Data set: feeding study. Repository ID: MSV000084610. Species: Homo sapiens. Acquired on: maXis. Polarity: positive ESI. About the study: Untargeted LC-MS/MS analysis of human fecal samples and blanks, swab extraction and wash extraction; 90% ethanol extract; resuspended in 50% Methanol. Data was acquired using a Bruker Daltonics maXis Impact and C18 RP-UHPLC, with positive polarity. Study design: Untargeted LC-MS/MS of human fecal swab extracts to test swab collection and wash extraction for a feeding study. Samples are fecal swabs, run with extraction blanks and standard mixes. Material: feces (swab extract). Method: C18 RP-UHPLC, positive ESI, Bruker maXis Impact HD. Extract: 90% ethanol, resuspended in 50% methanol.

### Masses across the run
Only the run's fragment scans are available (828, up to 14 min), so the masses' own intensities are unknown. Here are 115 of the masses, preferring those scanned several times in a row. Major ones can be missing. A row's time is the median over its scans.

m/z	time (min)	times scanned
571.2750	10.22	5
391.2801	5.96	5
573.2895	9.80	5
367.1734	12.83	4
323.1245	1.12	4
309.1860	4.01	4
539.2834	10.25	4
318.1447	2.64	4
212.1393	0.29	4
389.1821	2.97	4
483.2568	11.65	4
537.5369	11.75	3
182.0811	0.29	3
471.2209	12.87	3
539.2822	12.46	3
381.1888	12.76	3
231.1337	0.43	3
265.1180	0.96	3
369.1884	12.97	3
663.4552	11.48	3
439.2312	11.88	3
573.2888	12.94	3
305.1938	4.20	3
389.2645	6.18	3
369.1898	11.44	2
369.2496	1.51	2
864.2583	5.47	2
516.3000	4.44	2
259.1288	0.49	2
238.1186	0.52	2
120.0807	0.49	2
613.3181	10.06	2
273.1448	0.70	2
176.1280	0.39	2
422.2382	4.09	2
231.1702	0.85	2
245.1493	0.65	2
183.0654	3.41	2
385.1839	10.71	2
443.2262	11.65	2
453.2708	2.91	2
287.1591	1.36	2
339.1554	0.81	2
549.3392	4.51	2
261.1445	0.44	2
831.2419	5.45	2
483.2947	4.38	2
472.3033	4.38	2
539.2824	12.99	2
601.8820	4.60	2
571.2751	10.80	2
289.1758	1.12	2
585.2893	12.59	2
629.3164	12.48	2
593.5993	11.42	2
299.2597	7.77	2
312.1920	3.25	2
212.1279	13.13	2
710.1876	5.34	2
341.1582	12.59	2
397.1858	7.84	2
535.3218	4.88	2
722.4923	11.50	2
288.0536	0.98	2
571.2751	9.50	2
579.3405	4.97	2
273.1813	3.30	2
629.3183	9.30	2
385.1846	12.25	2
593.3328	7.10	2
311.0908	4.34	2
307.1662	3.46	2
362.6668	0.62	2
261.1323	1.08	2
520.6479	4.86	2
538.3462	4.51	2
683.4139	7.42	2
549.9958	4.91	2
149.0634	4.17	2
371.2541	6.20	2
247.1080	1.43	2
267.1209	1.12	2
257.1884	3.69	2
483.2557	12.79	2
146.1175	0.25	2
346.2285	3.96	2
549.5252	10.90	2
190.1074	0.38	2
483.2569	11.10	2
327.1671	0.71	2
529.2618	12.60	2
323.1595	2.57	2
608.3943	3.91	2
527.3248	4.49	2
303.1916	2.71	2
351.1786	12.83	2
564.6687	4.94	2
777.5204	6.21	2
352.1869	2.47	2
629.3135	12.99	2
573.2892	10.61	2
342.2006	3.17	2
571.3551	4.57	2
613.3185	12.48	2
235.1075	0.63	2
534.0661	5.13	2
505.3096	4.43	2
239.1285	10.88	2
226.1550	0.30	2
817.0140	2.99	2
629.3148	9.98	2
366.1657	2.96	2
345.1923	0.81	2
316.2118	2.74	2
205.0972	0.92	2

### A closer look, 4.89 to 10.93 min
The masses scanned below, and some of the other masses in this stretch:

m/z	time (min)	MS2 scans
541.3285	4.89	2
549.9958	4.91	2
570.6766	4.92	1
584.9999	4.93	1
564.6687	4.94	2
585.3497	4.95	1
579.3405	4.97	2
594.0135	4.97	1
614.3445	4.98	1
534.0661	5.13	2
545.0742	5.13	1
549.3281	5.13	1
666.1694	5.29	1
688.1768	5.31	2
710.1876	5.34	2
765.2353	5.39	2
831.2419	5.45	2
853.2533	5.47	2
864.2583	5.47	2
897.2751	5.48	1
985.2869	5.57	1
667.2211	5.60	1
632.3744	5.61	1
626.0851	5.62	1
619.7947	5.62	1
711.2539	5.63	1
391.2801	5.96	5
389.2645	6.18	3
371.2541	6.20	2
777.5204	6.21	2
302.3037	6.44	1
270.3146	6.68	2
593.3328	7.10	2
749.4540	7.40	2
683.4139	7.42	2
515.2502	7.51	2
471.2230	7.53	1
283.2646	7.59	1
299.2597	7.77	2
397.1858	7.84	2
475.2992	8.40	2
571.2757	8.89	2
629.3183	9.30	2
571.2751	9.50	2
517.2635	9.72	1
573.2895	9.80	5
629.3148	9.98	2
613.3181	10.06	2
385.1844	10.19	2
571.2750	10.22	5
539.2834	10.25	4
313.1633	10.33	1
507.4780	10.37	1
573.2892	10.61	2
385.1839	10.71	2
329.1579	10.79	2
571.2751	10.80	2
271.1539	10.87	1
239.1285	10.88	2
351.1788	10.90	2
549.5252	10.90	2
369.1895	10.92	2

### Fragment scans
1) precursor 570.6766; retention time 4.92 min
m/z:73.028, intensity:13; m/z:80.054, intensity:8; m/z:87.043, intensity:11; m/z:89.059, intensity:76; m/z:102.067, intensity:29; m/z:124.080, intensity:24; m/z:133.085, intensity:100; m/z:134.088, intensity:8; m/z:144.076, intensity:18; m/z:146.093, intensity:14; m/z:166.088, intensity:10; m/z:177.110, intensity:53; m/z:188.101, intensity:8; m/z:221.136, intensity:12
Small ions: 89.059 C4H9O2+, 87.043 C4H7O2+, 73.028 C3H5O2+. Formula: undetermined. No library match.

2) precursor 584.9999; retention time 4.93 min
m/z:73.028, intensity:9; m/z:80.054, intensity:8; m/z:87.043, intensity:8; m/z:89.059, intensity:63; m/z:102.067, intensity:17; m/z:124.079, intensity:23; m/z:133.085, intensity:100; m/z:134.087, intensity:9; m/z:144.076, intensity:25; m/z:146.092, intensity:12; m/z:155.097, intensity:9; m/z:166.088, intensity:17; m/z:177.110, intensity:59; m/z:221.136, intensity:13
Small ions: 144.076 C5H10N3O2+, 89.059 C4H9O2+, 87.043 C4H7O2+, 73.028 C3H5O2+. Formula: undetermined. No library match.

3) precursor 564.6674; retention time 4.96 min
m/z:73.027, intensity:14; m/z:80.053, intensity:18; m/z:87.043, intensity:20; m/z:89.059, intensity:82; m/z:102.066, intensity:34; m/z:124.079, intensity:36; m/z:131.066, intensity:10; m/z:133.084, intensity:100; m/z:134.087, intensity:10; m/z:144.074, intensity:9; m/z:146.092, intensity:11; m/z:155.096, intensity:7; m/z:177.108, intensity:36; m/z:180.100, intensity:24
Small ions: 89.059 C4H9O2+, 87.043 C4H7O2+, 73.027 C3H5O2+. Formula: undetermined. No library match.

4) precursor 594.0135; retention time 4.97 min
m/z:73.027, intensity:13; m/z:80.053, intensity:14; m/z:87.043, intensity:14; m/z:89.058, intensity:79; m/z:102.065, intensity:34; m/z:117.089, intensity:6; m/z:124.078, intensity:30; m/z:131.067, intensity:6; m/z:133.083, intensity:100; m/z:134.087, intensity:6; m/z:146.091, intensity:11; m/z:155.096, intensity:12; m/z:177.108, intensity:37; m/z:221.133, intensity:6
Small ions: 146.091 C5H12N3O2+, 87.043 C4H7O2+, 73.027 C3H5O2+. Formula: undetermined. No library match.

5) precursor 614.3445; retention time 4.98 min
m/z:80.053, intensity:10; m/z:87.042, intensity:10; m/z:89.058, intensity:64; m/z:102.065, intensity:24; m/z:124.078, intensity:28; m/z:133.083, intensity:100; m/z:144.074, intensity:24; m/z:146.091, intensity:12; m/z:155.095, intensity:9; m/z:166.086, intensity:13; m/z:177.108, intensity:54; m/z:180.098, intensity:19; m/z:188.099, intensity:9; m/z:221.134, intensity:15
Small ions: 146.091 C5H12N3O2+, 87.042 C4H7O2+. Formula: undetermined. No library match.

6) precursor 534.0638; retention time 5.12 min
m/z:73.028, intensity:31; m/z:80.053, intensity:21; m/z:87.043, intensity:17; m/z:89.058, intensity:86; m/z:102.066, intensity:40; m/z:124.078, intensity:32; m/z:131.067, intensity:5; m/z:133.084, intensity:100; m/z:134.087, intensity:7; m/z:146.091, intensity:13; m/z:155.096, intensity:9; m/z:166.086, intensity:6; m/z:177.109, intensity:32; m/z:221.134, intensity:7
Small ions: 146.091 C5H12N3O2+, 89.058 C4H9O2+, 87.043 C4H7O2+, 73.028 C3H5O2+. Formula: undetermined. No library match.

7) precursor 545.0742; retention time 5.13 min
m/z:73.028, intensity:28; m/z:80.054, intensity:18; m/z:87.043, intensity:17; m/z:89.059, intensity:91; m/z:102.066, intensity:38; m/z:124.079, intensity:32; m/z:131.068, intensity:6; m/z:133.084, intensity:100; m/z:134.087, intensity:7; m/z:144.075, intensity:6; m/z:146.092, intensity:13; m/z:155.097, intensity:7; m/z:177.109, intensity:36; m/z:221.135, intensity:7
Small ions: 89.059 C4H9O2+, 87.043 C4H7O2+, 73.028 C3H5O2+. Formula: undetermined. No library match.

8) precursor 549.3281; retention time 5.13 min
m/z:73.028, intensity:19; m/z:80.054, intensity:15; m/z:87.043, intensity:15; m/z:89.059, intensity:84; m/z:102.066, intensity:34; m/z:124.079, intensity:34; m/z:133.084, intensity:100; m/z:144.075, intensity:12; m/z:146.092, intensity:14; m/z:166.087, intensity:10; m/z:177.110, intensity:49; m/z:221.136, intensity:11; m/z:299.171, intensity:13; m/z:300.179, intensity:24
Small ions: 89.059 C4H9O2+, 87.043 C4H7O2+, 73.028 C3H5O2+. Formula: undetermined. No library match.

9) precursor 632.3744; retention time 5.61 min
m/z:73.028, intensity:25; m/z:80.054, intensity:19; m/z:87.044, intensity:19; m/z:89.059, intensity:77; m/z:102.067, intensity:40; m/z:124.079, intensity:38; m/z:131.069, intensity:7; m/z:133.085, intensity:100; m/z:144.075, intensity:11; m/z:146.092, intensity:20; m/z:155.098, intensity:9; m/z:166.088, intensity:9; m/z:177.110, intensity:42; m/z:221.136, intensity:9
Small ions: 144.075 C5H10N3O2+, 89.059 C4H9O2+, 87.044 C4H7O2+, 73.028 C3H5O2+. Formula: undetermined. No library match.

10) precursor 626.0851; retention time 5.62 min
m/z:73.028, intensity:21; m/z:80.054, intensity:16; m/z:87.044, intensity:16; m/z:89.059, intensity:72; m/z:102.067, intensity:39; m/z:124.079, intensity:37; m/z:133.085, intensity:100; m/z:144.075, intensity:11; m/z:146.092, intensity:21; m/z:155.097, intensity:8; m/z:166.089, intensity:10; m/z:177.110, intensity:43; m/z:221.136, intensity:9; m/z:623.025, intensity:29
Small ions: 144.075 C5H10N3O2+, 89.059 C4H9O2+, 87.044 C4H7O2+, 73.028 C3H5O2+. Formula: undetermined. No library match.

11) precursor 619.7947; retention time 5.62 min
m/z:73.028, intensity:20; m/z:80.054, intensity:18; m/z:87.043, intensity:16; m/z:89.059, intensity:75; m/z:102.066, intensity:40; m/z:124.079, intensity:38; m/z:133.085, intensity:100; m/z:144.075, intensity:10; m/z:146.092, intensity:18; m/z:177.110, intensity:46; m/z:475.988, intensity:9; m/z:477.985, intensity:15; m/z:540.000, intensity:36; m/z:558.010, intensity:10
Small ions: 144.075 C5H10N3O2+, 89.059 C4H9O2+, 87.043 C4H7O2+, 73.028 C3H5O2+. Formula: undetermined. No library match.

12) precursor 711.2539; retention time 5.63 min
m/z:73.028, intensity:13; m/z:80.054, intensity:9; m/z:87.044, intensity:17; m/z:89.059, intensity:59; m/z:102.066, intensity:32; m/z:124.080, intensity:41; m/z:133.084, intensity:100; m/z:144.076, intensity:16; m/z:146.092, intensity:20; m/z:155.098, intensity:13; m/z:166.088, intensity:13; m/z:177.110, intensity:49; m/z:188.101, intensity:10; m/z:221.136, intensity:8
Small ions: 89.059 C4H9O2+, 87.044 C4H7O2+, 73.028 C3H5O2+. Formula: undetermined. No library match.

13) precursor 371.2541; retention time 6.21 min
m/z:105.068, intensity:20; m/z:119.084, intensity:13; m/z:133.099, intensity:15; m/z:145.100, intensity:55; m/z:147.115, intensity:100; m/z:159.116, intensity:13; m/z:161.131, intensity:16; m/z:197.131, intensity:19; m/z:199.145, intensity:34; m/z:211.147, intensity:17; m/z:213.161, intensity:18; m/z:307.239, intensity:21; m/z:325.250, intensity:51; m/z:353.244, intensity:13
Ion formula C24H35O3+; adduct and structure open. Confidence 1.00. Class: Steroids and steroid derivatives.
Ranked candidates for C24H34O3 [M+H]+:
- CC(CCC(=O)O)C1CCC2C3C=CC4C=CCCC4(C)C3CC(=O)C12C (in silico) 0.10
- 3-Oxo-5beta-chola-8(14),11-dien-24-oic Acid, CC(CCC(=O)O)C1CCC2=C3CCC4CC(=O)CCC4(C)C3C=CC21C 0.04
- not listed 0.86

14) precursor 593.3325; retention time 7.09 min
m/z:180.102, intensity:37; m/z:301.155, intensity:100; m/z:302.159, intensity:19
Ion formula C33H45N4O6+; adduct and structure open. Confidence 1.00. Class: Tetrapyrroles and derivatives.

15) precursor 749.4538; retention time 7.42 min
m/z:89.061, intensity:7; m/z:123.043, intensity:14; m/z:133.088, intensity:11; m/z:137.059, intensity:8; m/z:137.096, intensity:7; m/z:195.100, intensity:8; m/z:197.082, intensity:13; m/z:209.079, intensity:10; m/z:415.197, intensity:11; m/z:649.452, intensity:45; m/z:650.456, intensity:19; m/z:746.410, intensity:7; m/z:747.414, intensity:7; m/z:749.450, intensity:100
Small ions: 89.061 C4H9O2+. Formula: undetermined. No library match.

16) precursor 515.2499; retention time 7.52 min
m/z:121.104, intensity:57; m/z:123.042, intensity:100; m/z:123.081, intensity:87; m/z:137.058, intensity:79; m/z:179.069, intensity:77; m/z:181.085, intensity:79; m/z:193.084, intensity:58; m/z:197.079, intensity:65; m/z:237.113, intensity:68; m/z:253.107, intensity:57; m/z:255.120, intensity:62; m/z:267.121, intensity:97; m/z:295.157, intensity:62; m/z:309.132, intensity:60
Best ion formula, uncertain: C21H35N6O9+. This spectrum alone may not be enough to confirm it. Confidence 0.69.

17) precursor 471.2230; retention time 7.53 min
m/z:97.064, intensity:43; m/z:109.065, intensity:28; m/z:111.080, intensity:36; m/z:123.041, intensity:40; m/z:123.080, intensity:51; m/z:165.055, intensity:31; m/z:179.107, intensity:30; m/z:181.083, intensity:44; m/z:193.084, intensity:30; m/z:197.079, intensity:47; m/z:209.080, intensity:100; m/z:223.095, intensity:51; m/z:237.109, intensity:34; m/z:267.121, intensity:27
Formula: undetermined. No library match.

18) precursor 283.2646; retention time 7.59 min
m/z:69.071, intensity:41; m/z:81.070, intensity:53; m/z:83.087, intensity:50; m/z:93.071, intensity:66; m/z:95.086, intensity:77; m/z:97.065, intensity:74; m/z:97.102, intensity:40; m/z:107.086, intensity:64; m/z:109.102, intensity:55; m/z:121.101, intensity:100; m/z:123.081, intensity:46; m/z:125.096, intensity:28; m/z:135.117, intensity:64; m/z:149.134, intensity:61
Assigned product ions: 121.101 C9H13+, 95.086 C7H11+. Likely formula C18H34O2 ([M+H]+, ion C18H35O2+). Confidence 0.84.

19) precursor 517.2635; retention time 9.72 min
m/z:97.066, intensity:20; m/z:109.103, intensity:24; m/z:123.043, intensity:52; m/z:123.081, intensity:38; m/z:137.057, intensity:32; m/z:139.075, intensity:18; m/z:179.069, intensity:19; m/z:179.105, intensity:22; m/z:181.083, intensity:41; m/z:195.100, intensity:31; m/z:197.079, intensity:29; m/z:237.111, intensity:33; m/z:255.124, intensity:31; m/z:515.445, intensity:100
Small ions: 109.103 C8H13+, 97.066 C6H9O+. Formula: undetermined. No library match.

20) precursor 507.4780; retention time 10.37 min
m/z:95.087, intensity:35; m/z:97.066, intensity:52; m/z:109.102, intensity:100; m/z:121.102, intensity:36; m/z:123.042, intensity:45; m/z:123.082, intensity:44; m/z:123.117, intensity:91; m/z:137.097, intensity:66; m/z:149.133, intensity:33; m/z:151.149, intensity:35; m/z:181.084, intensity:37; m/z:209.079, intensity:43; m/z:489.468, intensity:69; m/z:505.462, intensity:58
Fragment formulas: 489.468 C33H61O2+, 137.097 C9H13O+, 123.117 C9H15+, 109.102 C8H13+. Best formula C33H62O3 as [M+H]+; not identified further.

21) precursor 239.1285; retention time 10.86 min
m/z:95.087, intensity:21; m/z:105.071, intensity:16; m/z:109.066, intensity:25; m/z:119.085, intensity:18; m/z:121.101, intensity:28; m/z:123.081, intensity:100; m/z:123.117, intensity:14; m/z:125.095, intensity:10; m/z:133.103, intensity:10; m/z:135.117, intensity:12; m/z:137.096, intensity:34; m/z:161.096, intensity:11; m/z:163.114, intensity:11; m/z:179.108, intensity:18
Ion formula C13H19O4+; adduct and structure open. Confidence 0.96.
Ranked candidates for C13H18O4 [M+H]+:
- CC12C=CC3(OO1)C(C)(C)CCC(=O)C3(C)O2 0.13
- not listed 0.87

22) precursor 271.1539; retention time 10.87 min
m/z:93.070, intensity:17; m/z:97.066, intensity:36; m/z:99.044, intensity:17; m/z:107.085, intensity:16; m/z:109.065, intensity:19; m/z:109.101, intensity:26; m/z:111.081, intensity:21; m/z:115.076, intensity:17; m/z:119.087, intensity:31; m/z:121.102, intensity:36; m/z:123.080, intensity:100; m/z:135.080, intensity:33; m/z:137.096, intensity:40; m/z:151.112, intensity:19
Assigned product ions: 137.096 C9H13O+, 123.080 C8H11O+. Ion formula C14H23O5+; adduct and structure open. Confidence 0.97.

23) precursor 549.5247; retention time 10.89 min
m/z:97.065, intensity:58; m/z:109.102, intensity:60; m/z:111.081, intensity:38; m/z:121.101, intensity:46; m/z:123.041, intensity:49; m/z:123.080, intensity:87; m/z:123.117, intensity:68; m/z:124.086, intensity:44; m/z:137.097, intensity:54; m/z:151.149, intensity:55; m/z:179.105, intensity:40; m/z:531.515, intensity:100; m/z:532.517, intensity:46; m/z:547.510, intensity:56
Formula only (level 4): ion C36H69O3+; adduct uncertain.

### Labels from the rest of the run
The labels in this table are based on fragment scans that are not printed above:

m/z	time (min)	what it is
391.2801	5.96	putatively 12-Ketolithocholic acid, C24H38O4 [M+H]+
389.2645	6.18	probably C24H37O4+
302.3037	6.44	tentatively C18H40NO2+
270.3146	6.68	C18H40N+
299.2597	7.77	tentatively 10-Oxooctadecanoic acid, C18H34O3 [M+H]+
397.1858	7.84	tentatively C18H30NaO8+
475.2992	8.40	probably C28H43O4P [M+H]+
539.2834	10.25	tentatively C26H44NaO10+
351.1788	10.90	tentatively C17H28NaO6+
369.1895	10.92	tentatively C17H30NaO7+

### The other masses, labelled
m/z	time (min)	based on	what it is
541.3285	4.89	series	likely a PEG-type polymer or detergent, one of a series 44.026 Da apart in neutral mass
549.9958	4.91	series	likely a PEG-type polymer or detergent, one of a series 44.026 Da apart in neutral mass
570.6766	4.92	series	likely a PEG-type polymer or detergent, one of a series 44.026 Da apart in neutral mass
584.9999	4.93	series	likely a PEG-type polymer or detergent, one of a series 44.026 Da apart in neutral mass
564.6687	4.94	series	likely a PEG-type polymer or detergent, one of a series 44.026 Da apart in neutral mass
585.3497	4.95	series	likely a PEG-type polymer or detergent, one of a series 44.026 Da apart in neutral mass
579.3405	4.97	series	likely a PEG-type polymer or detergent, one of a series 44.026 Da apart in neutral mass
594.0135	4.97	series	likely a PEG-type polymer or detergent, one of a series 44.026 Da apart in neutral mass
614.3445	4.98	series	likely a PEG-type polymer or detergent, one of a series 44.026 Da apart in neutral mass
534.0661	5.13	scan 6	unlabelled
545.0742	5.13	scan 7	unlabelled
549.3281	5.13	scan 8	unlabelled
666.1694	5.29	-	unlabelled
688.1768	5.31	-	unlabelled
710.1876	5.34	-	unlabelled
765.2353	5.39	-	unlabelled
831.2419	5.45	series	likely a PEG-type polymer or detergent, one of a series 44.026 Da apart in neutral mass
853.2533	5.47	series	likely a PEG-type polymer or detergent, one of a series 44.026 Da apart in neutral mass
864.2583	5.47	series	likely a PEG-type polymer or detergent, one of a series 44.026 Da apart in neutral mass
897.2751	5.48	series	likely a PEG-type polymer or detergent, one of a series 44.026 Da apart in neutral mass
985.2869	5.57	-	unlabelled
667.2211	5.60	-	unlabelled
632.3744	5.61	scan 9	unlabelled
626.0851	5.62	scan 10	unlabelled
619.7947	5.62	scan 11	unlabelled
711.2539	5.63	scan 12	unlabelled
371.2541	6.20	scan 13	C24H35O3+
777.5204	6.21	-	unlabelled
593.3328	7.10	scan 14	C33H45N4O6+
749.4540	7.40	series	likely a PEG-type polymer or detergent, one of a series 44.026 Da apart in neutral mass
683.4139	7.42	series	likely a PEG-type polymer or detergent, one of a series 44.026 Da apart in neutral mass
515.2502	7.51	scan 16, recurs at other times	tentatively C21H35N6O9+ (perhaps background, or a peak's tail)
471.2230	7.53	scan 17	unlabelled
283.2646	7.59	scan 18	probably C18H34O2 [M+H]+
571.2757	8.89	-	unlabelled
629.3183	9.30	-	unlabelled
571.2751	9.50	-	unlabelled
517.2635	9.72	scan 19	unlabelled
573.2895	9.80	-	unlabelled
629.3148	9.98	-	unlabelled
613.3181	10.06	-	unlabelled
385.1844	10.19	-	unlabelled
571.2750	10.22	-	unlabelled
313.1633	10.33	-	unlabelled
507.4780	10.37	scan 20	probably C33H62O3 [M+H]+
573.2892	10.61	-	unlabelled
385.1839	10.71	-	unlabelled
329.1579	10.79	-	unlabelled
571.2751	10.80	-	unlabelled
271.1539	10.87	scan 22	C14H23O5+
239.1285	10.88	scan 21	C13H19O4+
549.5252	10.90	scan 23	C36H69O3+